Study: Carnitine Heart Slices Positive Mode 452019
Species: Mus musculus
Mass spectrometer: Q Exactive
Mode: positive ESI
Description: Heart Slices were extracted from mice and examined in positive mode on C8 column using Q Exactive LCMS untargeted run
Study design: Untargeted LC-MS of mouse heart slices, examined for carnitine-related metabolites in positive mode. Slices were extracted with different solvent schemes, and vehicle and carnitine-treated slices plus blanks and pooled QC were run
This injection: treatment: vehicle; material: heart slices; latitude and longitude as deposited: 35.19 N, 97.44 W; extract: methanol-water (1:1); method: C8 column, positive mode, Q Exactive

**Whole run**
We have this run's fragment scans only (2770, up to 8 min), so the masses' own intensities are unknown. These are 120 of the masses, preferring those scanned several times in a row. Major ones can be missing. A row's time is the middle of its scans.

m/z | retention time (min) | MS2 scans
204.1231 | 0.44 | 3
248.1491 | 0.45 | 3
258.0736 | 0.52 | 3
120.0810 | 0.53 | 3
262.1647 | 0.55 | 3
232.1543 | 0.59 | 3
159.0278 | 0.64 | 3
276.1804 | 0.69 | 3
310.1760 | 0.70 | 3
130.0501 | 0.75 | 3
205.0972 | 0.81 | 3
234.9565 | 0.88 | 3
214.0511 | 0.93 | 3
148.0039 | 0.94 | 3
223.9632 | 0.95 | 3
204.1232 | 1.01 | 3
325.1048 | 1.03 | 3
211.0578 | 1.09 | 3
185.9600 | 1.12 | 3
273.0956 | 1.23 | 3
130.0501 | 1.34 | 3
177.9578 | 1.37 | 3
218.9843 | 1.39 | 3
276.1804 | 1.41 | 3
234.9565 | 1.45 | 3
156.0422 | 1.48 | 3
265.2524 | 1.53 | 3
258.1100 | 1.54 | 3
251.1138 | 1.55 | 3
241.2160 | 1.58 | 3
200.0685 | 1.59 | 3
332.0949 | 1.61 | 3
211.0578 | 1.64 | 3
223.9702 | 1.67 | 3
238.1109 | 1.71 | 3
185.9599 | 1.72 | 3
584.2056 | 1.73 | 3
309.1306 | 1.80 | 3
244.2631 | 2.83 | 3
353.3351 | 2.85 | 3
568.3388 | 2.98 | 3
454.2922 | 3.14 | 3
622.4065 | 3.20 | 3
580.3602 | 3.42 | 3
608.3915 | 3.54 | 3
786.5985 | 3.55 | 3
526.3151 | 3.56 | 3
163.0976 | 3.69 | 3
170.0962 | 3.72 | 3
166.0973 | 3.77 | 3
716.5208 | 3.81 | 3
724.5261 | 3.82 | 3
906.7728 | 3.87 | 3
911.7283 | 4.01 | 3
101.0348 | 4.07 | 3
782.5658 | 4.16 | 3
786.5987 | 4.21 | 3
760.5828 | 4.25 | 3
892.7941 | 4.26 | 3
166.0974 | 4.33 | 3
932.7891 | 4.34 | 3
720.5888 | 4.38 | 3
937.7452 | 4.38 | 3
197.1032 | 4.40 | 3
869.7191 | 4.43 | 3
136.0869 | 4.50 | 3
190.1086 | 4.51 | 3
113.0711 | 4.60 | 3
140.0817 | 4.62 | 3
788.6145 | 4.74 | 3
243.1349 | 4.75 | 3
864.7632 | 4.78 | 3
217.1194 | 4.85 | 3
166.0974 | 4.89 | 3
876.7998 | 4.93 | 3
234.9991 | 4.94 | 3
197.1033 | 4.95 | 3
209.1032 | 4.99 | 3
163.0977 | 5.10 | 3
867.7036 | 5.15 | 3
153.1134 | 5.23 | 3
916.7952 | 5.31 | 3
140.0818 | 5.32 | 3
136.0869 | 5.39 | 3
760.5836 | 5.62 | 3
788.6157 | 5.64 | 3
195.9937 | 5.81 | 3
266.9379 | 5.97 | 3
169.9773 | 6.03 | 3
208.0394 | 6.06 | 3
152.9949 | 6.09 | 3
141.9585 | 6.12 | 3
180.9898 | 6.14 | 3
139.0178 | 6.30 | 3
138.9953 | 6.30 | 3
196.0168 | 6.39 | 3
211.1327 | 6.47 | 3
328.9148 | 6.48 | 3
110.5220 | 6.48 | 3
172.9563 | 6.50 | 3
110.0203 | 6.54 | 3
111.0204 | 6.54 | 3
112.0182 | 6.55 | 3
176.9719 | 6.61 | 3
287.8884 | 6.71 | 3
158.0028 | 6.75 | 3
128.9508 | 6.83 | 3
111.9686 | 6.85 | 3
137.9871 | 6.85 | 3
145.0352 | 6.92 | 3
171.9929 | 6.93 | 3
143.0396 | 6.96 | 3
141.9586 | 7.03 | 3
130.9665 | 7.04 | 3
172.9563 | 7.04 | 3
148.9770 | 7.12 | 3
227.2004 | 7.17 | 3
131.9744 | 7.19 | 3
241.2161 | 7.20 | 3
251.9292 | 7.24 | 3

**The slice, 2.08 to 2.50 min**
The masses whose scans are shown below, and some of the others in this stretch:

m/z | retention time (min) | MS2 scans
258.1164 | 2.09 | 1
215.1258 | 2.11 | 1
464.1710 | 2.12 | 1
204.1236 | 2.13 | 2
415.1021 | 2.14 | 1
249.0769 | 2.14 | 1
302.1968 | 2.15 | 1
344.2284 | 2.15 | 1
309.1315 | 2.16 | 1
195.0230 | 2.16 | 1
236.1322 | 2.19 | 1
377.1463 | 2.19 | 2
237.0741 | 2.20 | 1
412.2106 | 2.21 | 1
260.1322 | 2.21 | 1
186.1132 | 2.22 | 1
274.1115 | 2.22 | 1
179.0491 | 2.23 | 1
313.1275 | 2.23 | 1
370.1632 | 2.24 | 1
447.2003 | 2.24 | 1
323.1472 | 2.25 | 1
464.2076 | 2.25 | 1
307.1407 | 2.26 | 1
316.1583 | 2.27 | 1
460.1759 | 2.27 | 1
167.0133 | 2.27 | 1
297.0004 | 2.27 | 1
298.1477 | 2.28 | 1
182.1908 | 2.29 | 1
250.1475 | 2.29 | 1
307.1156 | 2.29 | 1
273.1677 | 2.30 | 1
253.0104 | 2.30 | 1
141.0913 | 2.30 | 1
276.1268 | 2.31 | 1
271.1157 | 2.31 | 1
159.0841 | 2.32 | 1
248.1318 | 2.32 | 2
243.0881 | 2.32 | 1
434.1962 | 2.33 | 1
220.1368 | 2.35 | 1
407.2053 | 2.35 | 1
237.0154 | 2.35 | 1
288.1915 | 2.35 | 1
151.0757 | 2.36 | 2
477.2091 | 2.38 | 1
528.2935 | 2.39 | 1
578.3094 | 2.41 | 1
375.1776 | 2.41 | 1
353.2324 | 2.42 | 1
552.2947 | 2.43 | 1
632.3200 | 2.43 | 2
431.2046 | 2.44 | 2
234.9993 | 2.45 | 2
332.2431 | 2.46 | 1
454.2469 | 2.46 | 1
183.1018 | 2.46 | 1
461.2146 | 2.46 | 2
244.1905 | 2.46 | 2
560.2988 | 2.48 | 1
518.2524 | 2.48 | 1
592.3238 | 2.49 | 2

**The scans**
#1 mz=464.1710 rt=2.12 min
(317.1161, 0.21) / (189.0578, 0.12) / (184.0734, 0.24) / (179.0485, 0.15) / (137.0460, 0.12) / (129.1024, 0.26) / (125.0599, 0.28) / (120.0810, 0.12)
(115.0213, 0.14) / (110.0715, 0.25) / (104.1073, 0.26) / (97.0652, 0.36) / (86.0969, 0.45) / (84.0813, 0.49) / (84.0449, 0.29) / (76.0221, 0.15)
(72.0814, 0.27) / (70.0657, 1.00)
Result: Best ion formula, uncertain: C18H30N3O9S+. Estimated probability 0.69.
Peaks:
m/z 317.1161 C13H21N2O5S+
m/z 179.0485 C5H11N2O3S+
m/z 129.1024 C6H13N2O+
m/z 125.0599 C7H9O2+
m/z 120.0810 C8H10N+
m/z 115.0213 C5H7OS+
m/z 110.0715 C5H8N3+
m/z 104.1073 C5H14NO+
m/z 97.0652 C6H9O+
m/z 86.0969 C5H12N+
m/z 84.0813 C5H10N+
m/z 84.0449 C4H6NO+
m/z 76.0221 C2H6NS+
m/z 72.0814 C4H10N+
m/z 70.0657 C4H8N+

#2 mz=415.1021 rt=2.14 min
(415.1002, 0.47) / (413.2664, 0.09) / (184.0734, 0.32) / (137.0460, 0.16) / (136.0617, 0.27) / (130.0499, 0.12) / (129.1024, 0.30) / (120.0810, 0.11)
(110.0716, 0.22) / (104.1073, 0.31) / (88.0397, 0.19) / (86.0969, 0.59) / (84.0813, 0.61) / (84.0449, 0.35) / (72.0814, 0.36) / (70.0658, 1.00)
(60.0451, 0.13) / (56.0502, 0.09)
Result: By mass alone: 137.0460 C5H5N4O+, 130.0499 C5H8NO3+, 120.0810 C8H10N+, 110.0716 C5H8N3+, 104.1073 C5H14NO+, 88.0397 C3H6NO2+, 86.0969 C5H12N+, 84.0813 C5H10N+, 84.0449 C4H6NO+, 72.0814 C4H10N+, 70.0658 C4H8N+, 60.0451 C2H6NO+, 56.0502 C3H6N+. Often a marker: 110.0716 (histidine immonium), 104.1073 (choline), 84.0813 (lysine or pipecolate immonium); isomers are possible. Candidate ion formulas, none certain: C14H19N6O7S+ 0.38.

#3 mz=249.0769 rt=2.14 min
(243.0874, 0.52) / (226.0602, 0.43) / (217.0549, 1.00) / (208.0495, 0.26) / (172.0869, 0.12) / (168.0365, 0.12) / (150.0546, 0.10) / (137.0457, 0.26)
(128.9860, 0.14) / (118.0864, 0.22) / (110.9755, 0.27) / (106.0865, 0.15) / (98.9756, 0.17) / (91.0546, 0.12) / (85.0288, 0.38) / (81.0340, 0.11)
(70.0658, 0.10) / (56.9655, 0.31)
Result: By mass alone: 172.0869 C10H10N3+, 118.0864 C5H12NO2+, 106.0865 C4H12NO2+, 91.0546 C7H7+, 85.0288 C4H5O2+, 81.0340 C5H5O+, 70.0658 C4H8N+.

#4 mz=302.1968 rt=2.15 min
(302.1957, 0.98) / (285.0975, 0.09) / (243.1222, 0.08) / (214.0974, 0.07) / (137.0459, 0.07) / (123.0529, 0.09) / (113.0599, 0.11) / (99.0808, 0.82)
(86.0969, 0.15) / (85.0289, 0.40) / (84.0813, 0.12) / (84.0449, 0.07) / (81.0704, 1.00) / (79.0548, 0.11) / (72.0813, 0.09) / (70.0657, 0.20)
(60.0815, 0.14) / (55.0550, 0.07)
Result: C15H28NO5+; most likely C15H27NO5 as [M+H]+. No structure assigned. Estimated probability 0.73.
Peaks:
m/z 302.1957 C15H28NO5+ (precursor)
m/z 113.0599 C6H9O2+
m/z 99.0808 C6H11O+
m/z 86.0969 C5H12N+
m/z 85.0289 C4H5O2+
m/z 84.0813 C5H10N+
m/z 84.0449 C4H6NO+
m/z 81.0704 C6H9+
m/z 79.0548 C6H7+
m/z 72.0813 C4H10N+
m/z 70.0657 C4H8N+
m/z 60.0815 C3H10N+
m/z 55.0550 C4H7+
Chance of each structure for C15H27NO5 [M+H]+:
CC1CCCC(CC(=O)OC(CC(=O)[O-])C[N+](C)(C)C)O1 (in silico): 0.12
none of these: 0.88

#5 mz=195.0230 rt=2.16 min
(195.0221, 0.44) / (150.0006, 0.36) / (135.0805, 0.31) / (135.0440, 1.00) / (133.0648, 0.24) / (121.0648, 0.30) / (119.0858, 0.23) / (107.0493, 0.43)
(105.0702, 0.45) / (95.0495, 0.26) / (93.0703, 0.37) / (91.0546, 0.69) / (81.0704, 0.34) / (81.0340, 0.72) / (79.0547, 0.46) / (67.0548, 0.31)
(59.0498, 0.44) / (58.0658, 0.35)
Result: By mass alone: 107.0493 C7H7O+, 95.0495 C6H7O+, 91.0546 C7H7+, 81.0340 C5H5O+, 79.0547 C6H7+, 67.0548 C5H7+. Often a marker: 91.0546 (benzyl or tropylium); isomers are possible.

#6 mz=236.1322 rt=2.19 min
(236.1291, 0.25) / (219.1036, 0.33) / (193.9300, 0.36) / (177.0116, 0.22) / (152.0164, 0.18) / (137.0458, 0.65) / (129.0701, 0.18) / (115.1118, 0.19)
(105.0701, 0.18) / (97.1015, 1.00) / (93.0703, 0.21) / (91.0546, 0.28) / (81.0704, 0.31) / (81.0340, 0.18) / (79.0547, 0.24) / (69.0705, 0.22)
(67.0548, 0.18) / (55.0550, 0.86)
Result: By mass alone: 97.1015 C7H13+, 69.0705 C5H9+, 55.0550 C4H7+.

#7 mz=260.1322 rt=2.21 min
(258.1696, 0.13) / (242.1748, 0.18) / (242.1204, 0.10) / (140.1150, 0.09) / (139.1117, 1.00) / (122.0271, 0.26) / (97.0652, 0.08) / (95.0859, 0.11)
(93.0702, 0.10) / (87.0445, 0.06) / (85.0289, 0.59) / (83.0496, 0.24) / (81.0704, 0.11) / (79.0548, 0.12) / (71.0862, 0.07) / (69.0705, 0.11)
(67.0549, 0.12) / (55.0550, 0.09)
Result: C12H22NO3S+; most likely C12H21NO3S as [M+H]+. No structure assigned. Estimated probability 0.73.
Peaks:
m/z 139.1117 C9H15O+
m/z 122.0271 C3H8NO2S+
m/z 97.0652 C6H9O+
m/z 95.0859 C7H11+
m/z 93.0702 C7H9+
m/z 87.0445 C4H7O2+
m/z 85.0289 C4H5O2+
m/z 83.0496 C5H7O+
m/z 81.0704 C6H9+
m/z 79.0548 C6H7+
m/z 71.0862 C5H11+
m/z 69.0705 C5H9+
m/z 67.0549 C5H7+
m/z 55.0550 C4H7+

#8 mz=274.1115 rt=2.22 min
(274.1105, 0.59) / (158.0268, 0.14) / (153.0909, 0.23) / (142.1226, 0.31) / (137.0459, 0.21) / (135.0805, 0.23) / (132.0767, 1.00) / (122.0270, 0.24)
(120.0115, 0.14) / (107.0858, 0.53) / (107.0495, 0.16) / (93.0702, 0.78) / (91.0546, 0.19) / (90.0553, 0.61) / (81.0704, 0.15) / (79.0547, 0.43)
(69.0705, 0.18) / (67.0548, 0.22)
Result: By mass alone: 107.0858 C8H11+, 107.0495 C7H7O+, 93.0702 C7H9+, 91.0546 C7H7+, 90.0553 C3H8NO2+, 81.0704 C6H9+, 79.0547 C6H7+, 69.0705 C5H9+, 67.0548 C5H7+. Often a marker: 91.0546 (benzyl or tropylium); isomers are possible.

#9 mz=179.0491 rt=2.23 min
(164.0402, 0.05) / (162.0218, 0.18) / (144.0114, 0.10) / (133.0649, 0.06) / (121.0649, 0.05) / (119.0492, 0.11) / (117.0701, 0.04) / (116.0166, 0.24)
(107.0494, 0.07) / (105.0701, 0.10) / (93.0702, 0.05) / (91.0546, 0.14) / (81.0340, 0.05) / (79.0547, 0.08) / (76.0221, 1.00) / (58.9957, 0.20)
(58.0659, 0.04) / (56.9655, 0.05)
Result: Likely Cys-gly, NC(CS)C(=O)NCC(=O)O or a close isomer (C5H10N2O3S, [M+H]+). Estimated probability 0.84. Class: Carboxylic acids and derivatives.
Peaks:
m/z 162.0218 C5H8NO3S+ loss of NH3
m/z 144.0114 C5H6NO2S+ loss of H2O + NH3
m/z 116.0166 C4H6NOS+ loss of CH5NO2
m/z 81.0340 C5H5O+
m/z 76.0221 C2H6NS+
m/z 58.9957 C2H3S+
m/z 58.0659 C3H8N+

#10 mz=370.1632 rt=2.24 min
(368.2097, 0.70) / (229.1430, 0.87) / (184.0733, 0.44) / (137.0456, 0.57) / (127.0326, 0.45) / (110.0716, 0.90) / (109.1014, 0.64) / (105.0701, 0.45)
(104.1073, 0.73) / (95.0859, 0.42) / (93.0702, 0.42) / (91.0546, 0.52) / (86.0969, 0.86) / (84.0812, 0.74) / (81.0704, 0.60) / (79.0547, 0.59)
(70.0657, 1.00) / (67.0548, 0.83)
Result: Best ion formula, uncertain: C14H29NO8P+. This scan alone may not settle the call. Estimated probability 0.87.
Peaks:
m/z 184.0733 C5H15NO4P+
m/z 137.0456 C4H9O5+
m/z 109.1014 C8H13+
m/z 105.0701 C8H9+
m/z 104.1073 C5H14NO+
m/z 95.0859 C7H11+
m/z 93.0702 C7H9+
m/z 91.0546 C7H7+
m/z 86.0969 C5H12N+
m/z 84.0812 C5H10N+
m/z 81.0704 C6H9+
m/z 79.0547 C6H7+
m/z 70.0657 C4H8N+
m/z 67.0548 C5H7+

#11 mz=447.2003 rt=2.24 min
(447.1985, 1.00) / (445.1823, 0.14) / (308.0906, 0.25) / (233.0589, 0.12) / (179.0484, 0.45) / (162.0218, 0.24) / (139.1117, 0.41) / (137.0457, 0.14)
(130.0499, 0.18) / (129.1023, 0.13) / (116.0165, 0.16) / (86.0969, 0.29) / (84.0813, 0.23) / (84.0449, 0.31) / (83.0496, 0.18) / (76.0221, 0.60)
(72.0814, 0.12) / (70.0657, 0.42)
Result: By mass alone: 130.0499 C5H8NO3+, 86.0969 C5H12N+, 84.0813 C5H10N+, 84.0449 C4H6NO+, 83.0496 C5H7O+, 72.0814 C4H10N+, 70.0657 C4H8N+. Often a marker: 84.0813 (lysine or pipecolate immonium), 84.0449 (glutamate or glutamine fragment), 70.0657 (proline immonium); isomers are possible.

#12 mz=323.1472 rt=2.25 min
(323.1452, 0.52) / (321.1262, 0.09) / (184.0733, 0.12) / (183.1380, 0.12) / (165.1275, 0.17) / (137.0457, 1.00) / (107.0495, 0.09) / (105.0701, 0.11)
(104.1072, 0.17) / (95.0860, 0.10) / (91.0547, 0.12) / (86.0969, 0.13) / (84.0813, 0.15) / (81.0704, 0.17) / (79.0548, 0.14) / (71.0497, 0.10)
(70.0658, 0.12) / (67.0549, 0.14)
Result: By mass alone: 107.0495 C7H7O+, 105.0701 C8H9+, 104.1072 C5H14NO+, 95.0860 C7H11+, 91.0547 C7H7+, 86.0969 C5H12N+, 84.0813 C5H10N+, 81.0704 C6H9+, 79.0548 C6H7+, 71.0497 C4H7O+, 70.0658 C4H8N+, 67.0549 C5H7+. Often a marker: 104.1072 (choline), 84.0813 (lysine or pipecolate immonium); isomers are possible.

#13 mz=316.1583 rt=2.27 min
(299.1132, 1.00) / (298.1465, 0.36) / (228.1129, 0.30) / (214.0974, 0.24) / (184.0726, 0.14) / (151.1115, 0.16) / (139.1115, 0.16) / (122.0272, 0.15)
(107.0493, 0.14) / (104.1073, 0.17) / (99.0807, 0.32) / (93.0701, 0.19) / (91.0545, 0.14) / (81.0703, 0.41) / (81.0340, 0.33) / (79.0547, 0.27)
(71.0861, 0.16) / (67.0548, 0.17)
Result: Best ion formula, uncertain: C15H26NO4S+. This spectrum alone may not be enough to confirm it. Estimated probability 0.56.
Peaks:
m/z 151.1115 C10H15O+
m/z 139.1115 C9H15O+
m/z 122.0272 C3H8NO2S+
m/z 107.0493 C7H7O+
m/z 104.1073 C5H14NO+
m/z 99.0807 C6H11O+
m/z 93.0701 C7H9+
m/z 91.0545 C7H7+
m/z 81.0703 C6H9+
m/z 81.0340 C5H5O+
m/z 79.0547 C6H7+
m/z 71.0861 C5H11+
m/z 67.0548 C5H7+

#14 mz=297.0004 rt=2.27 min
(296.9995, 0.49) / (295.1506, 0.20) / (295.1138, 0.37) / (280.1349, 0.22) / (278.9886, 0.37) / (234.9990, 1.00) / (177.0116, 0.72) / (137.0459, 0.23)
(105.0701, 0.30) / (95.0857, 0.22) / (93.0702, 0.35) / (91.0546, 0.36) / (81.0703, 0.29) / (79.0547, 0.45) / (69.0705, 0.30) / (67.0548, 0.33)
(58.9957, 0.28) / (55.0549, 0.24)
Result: By mass alone: 95.0857 C7H11+, 93.0702 C7H9+, 91.0546 C7H7+, 81.0703 C6H9+, 79.0547 C6H7+, 69.0705 C5H9+, 67.0548 C5H7+, 55.0549 C4H7+. Often a marker: 91.0546 (benzyl or tropylium); isomers are possible. Candidate ion formulas, none certain: C13H11Cl2N2S+ 0.34.

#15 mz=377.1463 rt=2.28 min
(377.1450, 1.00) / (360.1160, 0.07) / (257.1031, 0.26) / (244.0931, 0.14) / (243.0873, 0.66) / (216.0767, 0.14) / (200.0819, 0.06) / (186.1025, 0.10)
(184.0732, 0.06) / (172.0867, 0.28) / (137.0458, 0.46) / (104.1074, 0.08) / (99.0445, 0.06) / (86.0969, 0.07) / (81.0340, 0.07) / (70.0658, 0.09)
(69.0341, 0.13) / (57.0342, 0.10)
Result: Tentatively Riboflavin, Cc1cc2nc3c(=O)[nH]c(=O)nc-3n(CC(O)C(O)C(O)CO)c2cc1C (C17H20N4O6, [M+H]+). Estimated probability 0.60.
Peaks:
m/z 377.1450 C17H21N4O6+ (precursor)
m/z 216.0767 C11H10N3O2+
m/z 200.0819 C11H10N3O+
m/z 186.1025 C11H12N3+
m/z 172.0867 C10H10N3+
m/z 104.1074 C5H14NO+
m/z 99.0445 C5H7O2+
m/z 86.0969 C5H12N+
m/z 81.0340 C5H5O+
m/z 70.0658 C4H8N+
m/z 69.0341 C4H5O+
m/z 57.0342 C3H5O+
Chance of each structure for C17H20N4O6 [M+H]+:
Riboflavin, Cc1cc2nc3c(=O)[nH]c(=O)nc-3n(CC(O)C(O)C(O)CO)c2cc1C: 0.60
Cc1cc2nc3[nH]c(=O)n(CC(O)C(O)C(O)CO)c(=O)c3nc2cc1C: 0.06
Cc1cc(CC(O)C(O)C(O)CO)c2nc3[nH]c(=O)[nH]c(=O)c3nc2c1C: 0.06
Cc1ccc2nc3c(=O)[nH]c(=O)nc-3n(CC(O)C(O)C(O)CO)c2c1C: 0.03
none of these: 0.25

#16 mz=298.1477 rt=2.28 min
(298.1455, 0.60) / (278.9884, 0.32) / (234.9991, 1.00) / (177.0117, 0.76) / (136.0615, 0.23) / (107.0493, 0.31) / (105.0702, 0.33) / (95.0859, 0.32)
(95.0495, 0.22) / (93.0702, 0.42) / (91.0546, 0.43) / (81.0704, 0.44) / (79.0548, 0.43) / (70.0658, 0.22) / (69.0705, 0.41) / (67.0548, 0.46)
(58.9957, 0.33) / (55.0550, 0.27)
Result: By mass alone: 107.0493 C7H7O+, 105.0702 C8H9+, 95.0859 C7H11+, 95.0495 C6H7O+, 93.0702 C7H9+, 91.0546 C7H7+, 81.0704 C6H9+, 79.0548 C6H7+, 70.0658 C4H8N+, 69.0705 C5H9+, 67.0548 C5H7+, 55.0550 C4H7+. Often a marker: 91.0546 (benzyl or tropylium), 70.0658 (proline immonium); isomers are possible.

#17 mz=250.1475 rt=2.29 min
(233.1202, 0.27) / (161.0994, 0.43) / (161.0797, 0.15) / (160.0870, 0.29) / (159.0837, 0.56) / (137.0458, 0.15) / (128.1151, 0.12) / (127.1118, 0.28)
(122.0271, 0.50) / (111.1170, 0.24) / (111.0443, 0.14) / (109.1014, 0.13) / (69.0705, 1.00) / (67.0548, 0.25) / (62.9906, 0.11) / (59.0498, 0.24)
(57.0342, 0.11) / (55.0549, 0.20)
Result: Best ion formula, uncertain: C11H24NO3S+. This scan alone may not settle the call. Estimated probability 0.79.
Peaks:
m/z 233.1202 C11H21O3S+ loss of NH3
m/z 161.0994 C8H17OS+ loss of C3H7NO2
m/z 159.0837 C8H15OS+ loss of C3H9NO2
m/z 127.1118 C8H15O+
m/z 122.0271 C3H8NO2S+
m/z 111.1170 C8H15+
m/z 111.0443 C6H7O2+
m/z 109.1014 C8H13+
m/z 69.0705 C5H9+
m/z 67.0548 C5H7+
m/z 62.9906 CH3OS+
m/z 59.0498 C3H7O+
m/z 57.0342 C3H5O+
m/z 55.0549 C4H7+
Chance of each structure for C11H23NO3S [M+H]+:
2-amino-3-(8-hydroxyoctylsulfanyl)propanoic acid, NC(CSCCCCCCCCO)C(=O)O: 0.11
CCCCCC(CCO)SCC(N)C(=O)O (in silico): 0.07
none of these: 0.82

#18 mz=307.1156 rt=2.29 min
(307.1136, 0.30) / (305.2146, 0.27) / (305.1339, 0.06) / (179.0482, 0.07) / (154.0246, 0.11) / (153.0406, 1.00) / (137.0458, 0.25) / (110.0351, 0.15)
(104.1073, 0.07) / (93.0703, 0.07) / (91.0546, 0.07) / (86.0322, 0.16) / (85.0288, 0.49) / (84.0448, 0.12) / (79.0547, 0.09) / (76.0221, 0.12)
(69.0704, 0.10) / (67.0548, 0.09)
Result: By mass alone: 110.0351 C4H4N3O+, 104.1073 C5H14NO+, 93.0703 C7H9+, 91.0546 C7H7+, 85.0288 C4H5O2+, 84.0448 C4H6NO+, 79.0547 C6H7+, 69.0704 C5H9+, 67.0548 C5H7+.

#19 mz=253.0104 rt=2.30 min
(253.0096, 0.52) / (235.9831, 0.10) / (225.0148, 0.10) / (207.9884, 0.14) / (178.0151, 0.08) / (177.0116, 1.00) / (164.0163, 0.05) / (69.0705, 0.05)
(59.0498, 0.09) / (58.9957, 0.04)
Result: Tentatively Oc1ccc2nc(C3=NC(O)CS3)sc2c1 (C10H8N2O2S2, [M+H]+). Estimated probability 0.60. Class: Benzothiazoles.
Peaks:
m/z 253.0096 C10H9N2O2S2+ (precursor)
m/z 235.9831 C10H6NO2S2+ loss of NH3
m/z 225.0148 C9H9N2OS2+ loss of CO
m/z 207.9884 C9H6NOS2+ loss of CH3NO
m/z 177.0116 C8H5N2OS+ loss of C2H4OS
m/z 164.0163 C8H6NOS+ loss of C2H3NOS
m/z 58.9957 C2H3S+
Chance of each structure for C10H8N2O2S2 [M+H]+:
Oc1ccc2nc(C3=NC(O)CS3)sc2c1: 0.60
Oc1cccc2sc(C3=NC(O)CS3)nc12 (in silico): 0.03
none of these: 0.37

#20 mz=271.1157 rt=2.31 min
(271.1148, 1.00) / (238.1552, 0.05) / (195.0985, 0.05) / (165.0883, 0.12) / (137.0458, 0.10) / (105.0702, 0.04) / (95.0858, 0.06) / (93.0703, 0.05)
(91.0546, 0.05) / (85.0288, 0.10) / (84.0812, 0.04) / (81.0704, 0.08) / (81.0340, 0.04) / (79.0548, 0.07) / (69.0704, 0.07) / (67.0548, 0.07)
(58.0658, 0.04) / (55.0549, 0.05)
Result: By mass alone: 105.0702 C8H9+, 95.0858 C7H11+, 93.0703 C7H9+, 91.0546 C7H7+, 85.0288 C4H5O2+, 84.0812 C5H10N+, 81.0704 C6H9+, 81.0340 C5H5O+, 79.0548 C6H7+, 69.0704 C5H9+, 67.0548 C5H7+, 58.0658 C3H8N+, 55.0549 C4H7+. Often a marker: 91.0546 (benzyl or tropylium), 84.0812 (lysine or pipecolate immonium); isomers are possible.

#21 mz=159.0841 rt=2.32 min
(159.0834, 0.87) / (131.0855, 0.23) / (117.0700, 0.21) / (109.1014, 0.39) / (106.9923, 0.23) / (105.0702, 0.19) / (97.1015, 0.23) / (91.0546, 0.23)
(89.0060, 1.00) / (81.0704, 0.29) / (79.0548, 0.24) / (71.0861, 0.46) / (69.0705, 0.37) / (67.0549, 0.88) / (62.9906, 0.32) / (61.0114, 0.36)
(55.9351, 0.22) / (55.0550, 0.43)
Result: By mass alone: 109.1014 C8H13+, 97.1015 C7H13+, 81.0704 C6H9+, 71.0861 C5H11+, 69.0705 C5H9+, 67.0549 C5H7+, 55.0550 C4H7+.

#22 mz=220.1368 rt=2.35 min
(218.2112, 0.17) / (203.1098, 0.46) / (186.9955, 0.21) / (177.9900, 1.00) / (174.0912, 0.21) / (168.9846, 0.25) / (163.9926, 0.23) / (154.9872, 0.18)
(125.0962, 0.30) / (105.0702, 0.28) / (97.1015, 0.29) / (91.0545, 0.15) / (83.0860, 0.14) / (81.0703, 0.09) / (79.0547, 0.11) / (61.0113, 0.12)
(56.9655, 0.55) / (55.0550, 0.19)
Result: Best ion formula, uncertain: C10H22NO2S+. This spectrum alone may not be enough to confirm it. Some main peaks are unassigned, so the spectrum may be mixed.

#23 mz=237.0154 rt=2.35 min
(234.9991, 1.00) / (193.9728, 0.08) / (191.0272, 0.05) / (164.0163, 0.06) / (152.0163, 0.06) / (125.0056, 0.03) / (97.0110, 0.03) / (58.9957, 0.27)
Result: Best ion formula, uncertain: C10H9N2OS2+. This spectrum alone may not be enough to confirm it.

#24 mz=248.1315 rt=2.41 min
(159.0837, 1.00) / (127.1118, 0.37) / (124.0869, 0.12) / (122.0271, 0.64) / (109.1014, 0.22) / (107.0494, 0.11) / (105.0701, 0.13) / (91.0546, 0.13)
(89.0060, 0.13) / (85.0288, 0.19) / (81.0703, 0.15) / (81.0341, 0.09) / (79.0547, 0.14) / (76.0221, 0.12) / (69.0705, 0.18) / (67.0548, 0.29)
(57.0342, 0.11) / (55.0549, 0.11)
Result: C11H22NO3S+; most likely C11H21NO3S as [M+H]+. No structure assigned. Estimated probability 0.94. Class: Carboxylic acids and derivatives.
Peaks:
m/z 159.0837 C8H15OS+ loss of C3H7NO2
m/z 127.1118 C8H15O+
m/z 122.0271 C3H8NO2S+
m/z 109.1014 C8H13+
m/z 107.0494 C7H7O+
m/z 105.0701 C8H9+
m/z 91.0546 C7H7+
m/z 89.0060 C3H5OS+
m/z 85.0288 C4H5O2+
m/z 81.0703 C6H9+
m/z 81.0341 C5H5O+
m/z 79.0547 C6H7+
m/z 76.0221 C2H6NS+
m/z 69.0705 C5H9+
m/z 67.0548 C5H7+
m/z 57.0342 C3H5O+
m/z 55.0549 C4H7+
Chance of each structure for C11H21NO3S [M+H]+:
CCCCCC(=O)CCSCC(N)C(=O)O (in silico): 0.16
none of these: 0.84

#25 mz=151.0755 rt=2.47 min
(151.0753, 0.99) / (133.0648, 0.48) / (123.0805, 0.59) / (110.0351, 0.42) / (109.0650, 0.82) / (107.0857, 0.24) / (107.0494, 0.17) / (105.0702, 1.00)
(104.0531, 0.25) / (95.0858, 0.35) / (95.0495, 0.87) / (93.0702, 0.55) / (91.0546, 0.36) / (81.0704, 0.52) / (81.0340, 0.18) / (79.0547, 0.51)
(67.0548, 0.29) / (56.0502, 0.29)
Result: Ion formula C9H11O2+; adduct and structure open. Estimated probability 1.00.
Peaks:
m/z 151.0753 C9H11O2+ (precursor)
m/z 133.0648 C9H9O+ loss of H2O
m/z 123.0805 C8H11O+ loss of CO
m/z 109.0650 C7H9O+ loss of C2H2O
m/z 107.0857 C8H11+ loss of CO2
m/z 107.0494 C7H7O+ loss of C2H4O
m/z 105.0702 C8H9+ loss of CH2O2
m/z 95.0858 C7H11+ loss of C2O2
m/z 95.0495 C6H7O+ loss of C3H4O
m/z 93.0702 C7H9+ loss of C2H2O2
m/z 91.0546 C7H7+ loss of C2H4O2
m/z 81.0704 C6H9+ loss of C3H2O2
m/z 81.0340 C5H5O+ loss of C4H6O
m/z 79.0547 C6H7+ loss of C3H4O2
m/z 67.0548 C5H7+ loss of C4H4O2

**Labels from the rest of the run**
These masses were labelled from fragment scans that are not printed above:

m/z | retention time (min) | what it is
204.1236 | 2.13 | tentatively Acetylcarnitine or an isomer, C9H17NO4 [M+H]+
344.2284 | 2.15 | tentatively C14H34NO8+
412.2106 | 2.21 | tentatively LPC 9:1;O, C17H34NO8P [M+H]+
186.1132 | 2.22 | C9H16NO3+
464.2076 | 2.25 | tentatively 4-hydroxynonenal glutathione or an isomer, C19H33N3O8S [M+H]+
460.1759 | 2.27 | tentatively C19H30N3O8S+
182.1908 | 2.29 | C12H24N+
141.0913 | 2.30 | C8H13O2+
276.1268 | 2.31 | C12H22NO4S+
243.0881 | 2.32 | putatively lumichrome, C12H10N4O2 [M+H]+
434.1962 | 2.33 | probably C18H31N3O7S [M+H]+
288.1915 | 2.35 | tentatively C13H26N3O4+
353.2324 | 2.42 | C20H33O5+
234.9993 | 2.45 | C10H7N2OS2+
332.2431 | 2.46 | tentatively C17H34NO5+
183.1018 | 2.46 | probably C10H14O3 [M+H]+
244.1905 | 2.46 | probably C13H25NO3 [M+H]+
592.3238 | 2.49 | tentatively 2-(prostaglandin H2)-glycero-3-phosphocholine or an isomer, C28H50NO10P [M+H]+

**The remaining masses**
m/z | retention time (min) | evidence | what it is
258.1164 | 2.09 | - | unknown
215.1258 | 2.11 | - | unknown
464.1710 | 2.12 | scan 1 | tentatively C18H30N3O9S+
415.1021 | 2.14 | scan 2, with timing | probably [M+K]+ of the molecule that gives 377.1463 (tentatively Riboflavin)
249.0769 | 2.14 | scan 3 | unknown
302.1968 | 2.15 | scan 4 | probably C15H27NO5 [M+H]+
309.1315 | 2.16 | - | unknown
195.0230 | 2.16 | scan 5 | unknown
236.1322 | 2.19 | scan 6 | unknown
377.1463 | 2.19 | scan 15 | tentatively Riboflavin, C17H20N4O6 [M+H]+
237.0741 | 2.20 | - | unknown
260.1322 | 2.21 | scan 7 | probably C12H21NO3S [M+H]+
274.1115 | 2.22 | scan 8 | unknown
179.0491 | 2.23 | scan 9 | likely Cys-gly or an isomer, C5H10N2O3S [M+H]+
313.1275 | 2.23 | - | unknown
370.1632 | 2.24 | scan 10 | tentatively C14H29NO8P+
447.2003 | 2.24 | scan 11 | unknown
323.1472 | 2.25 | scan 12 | unknown
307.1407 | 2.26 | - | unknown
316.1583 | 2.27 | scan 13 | tentatively C15H26NO4S+
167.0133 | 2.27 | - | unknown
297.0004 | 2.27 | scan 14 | unknown
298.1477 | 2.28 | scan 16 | unknown
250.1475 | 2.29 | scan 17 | tentatively C11H24NO3S+
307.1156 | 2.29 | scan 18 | unknown
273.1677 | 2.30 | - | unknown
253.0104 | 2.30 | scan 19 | tentatively Oc1ccc2nc(C3=NC(O)CS3)sc2c1, C10H8N2O2S2 [M+H]+
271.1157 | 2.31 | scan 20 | unknown
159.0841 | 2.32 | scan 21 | unknown
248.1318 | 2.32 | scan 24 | probably C11H21NO3S [M+H]+
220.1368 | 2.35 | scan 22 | tentatively C10H22NO2S+ (the spectrum may be mixed)
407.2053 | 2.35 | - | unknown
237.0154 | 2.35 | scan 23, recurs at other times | tentatively C10H9N2OS2+ (perhaps background, or a peak's tail)
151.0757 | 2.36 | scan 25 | C9H11O2+
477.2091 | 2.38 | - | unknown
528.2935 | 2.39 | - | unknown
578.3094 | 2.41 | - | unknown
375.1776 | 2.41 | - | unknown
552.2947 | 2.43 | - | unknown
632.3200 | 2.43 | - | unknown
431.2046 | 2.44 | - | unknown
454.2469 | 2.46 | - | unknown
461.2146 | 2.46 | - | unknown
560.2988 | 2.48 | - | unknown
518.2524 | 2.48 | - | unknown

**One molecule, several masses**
- At 2.19 min, 2 masses probably come from one molecule, tentatively Riboflavin (C17H20N4O6): 377.1463 [M+H]+ and 415.1021 [M+K]+.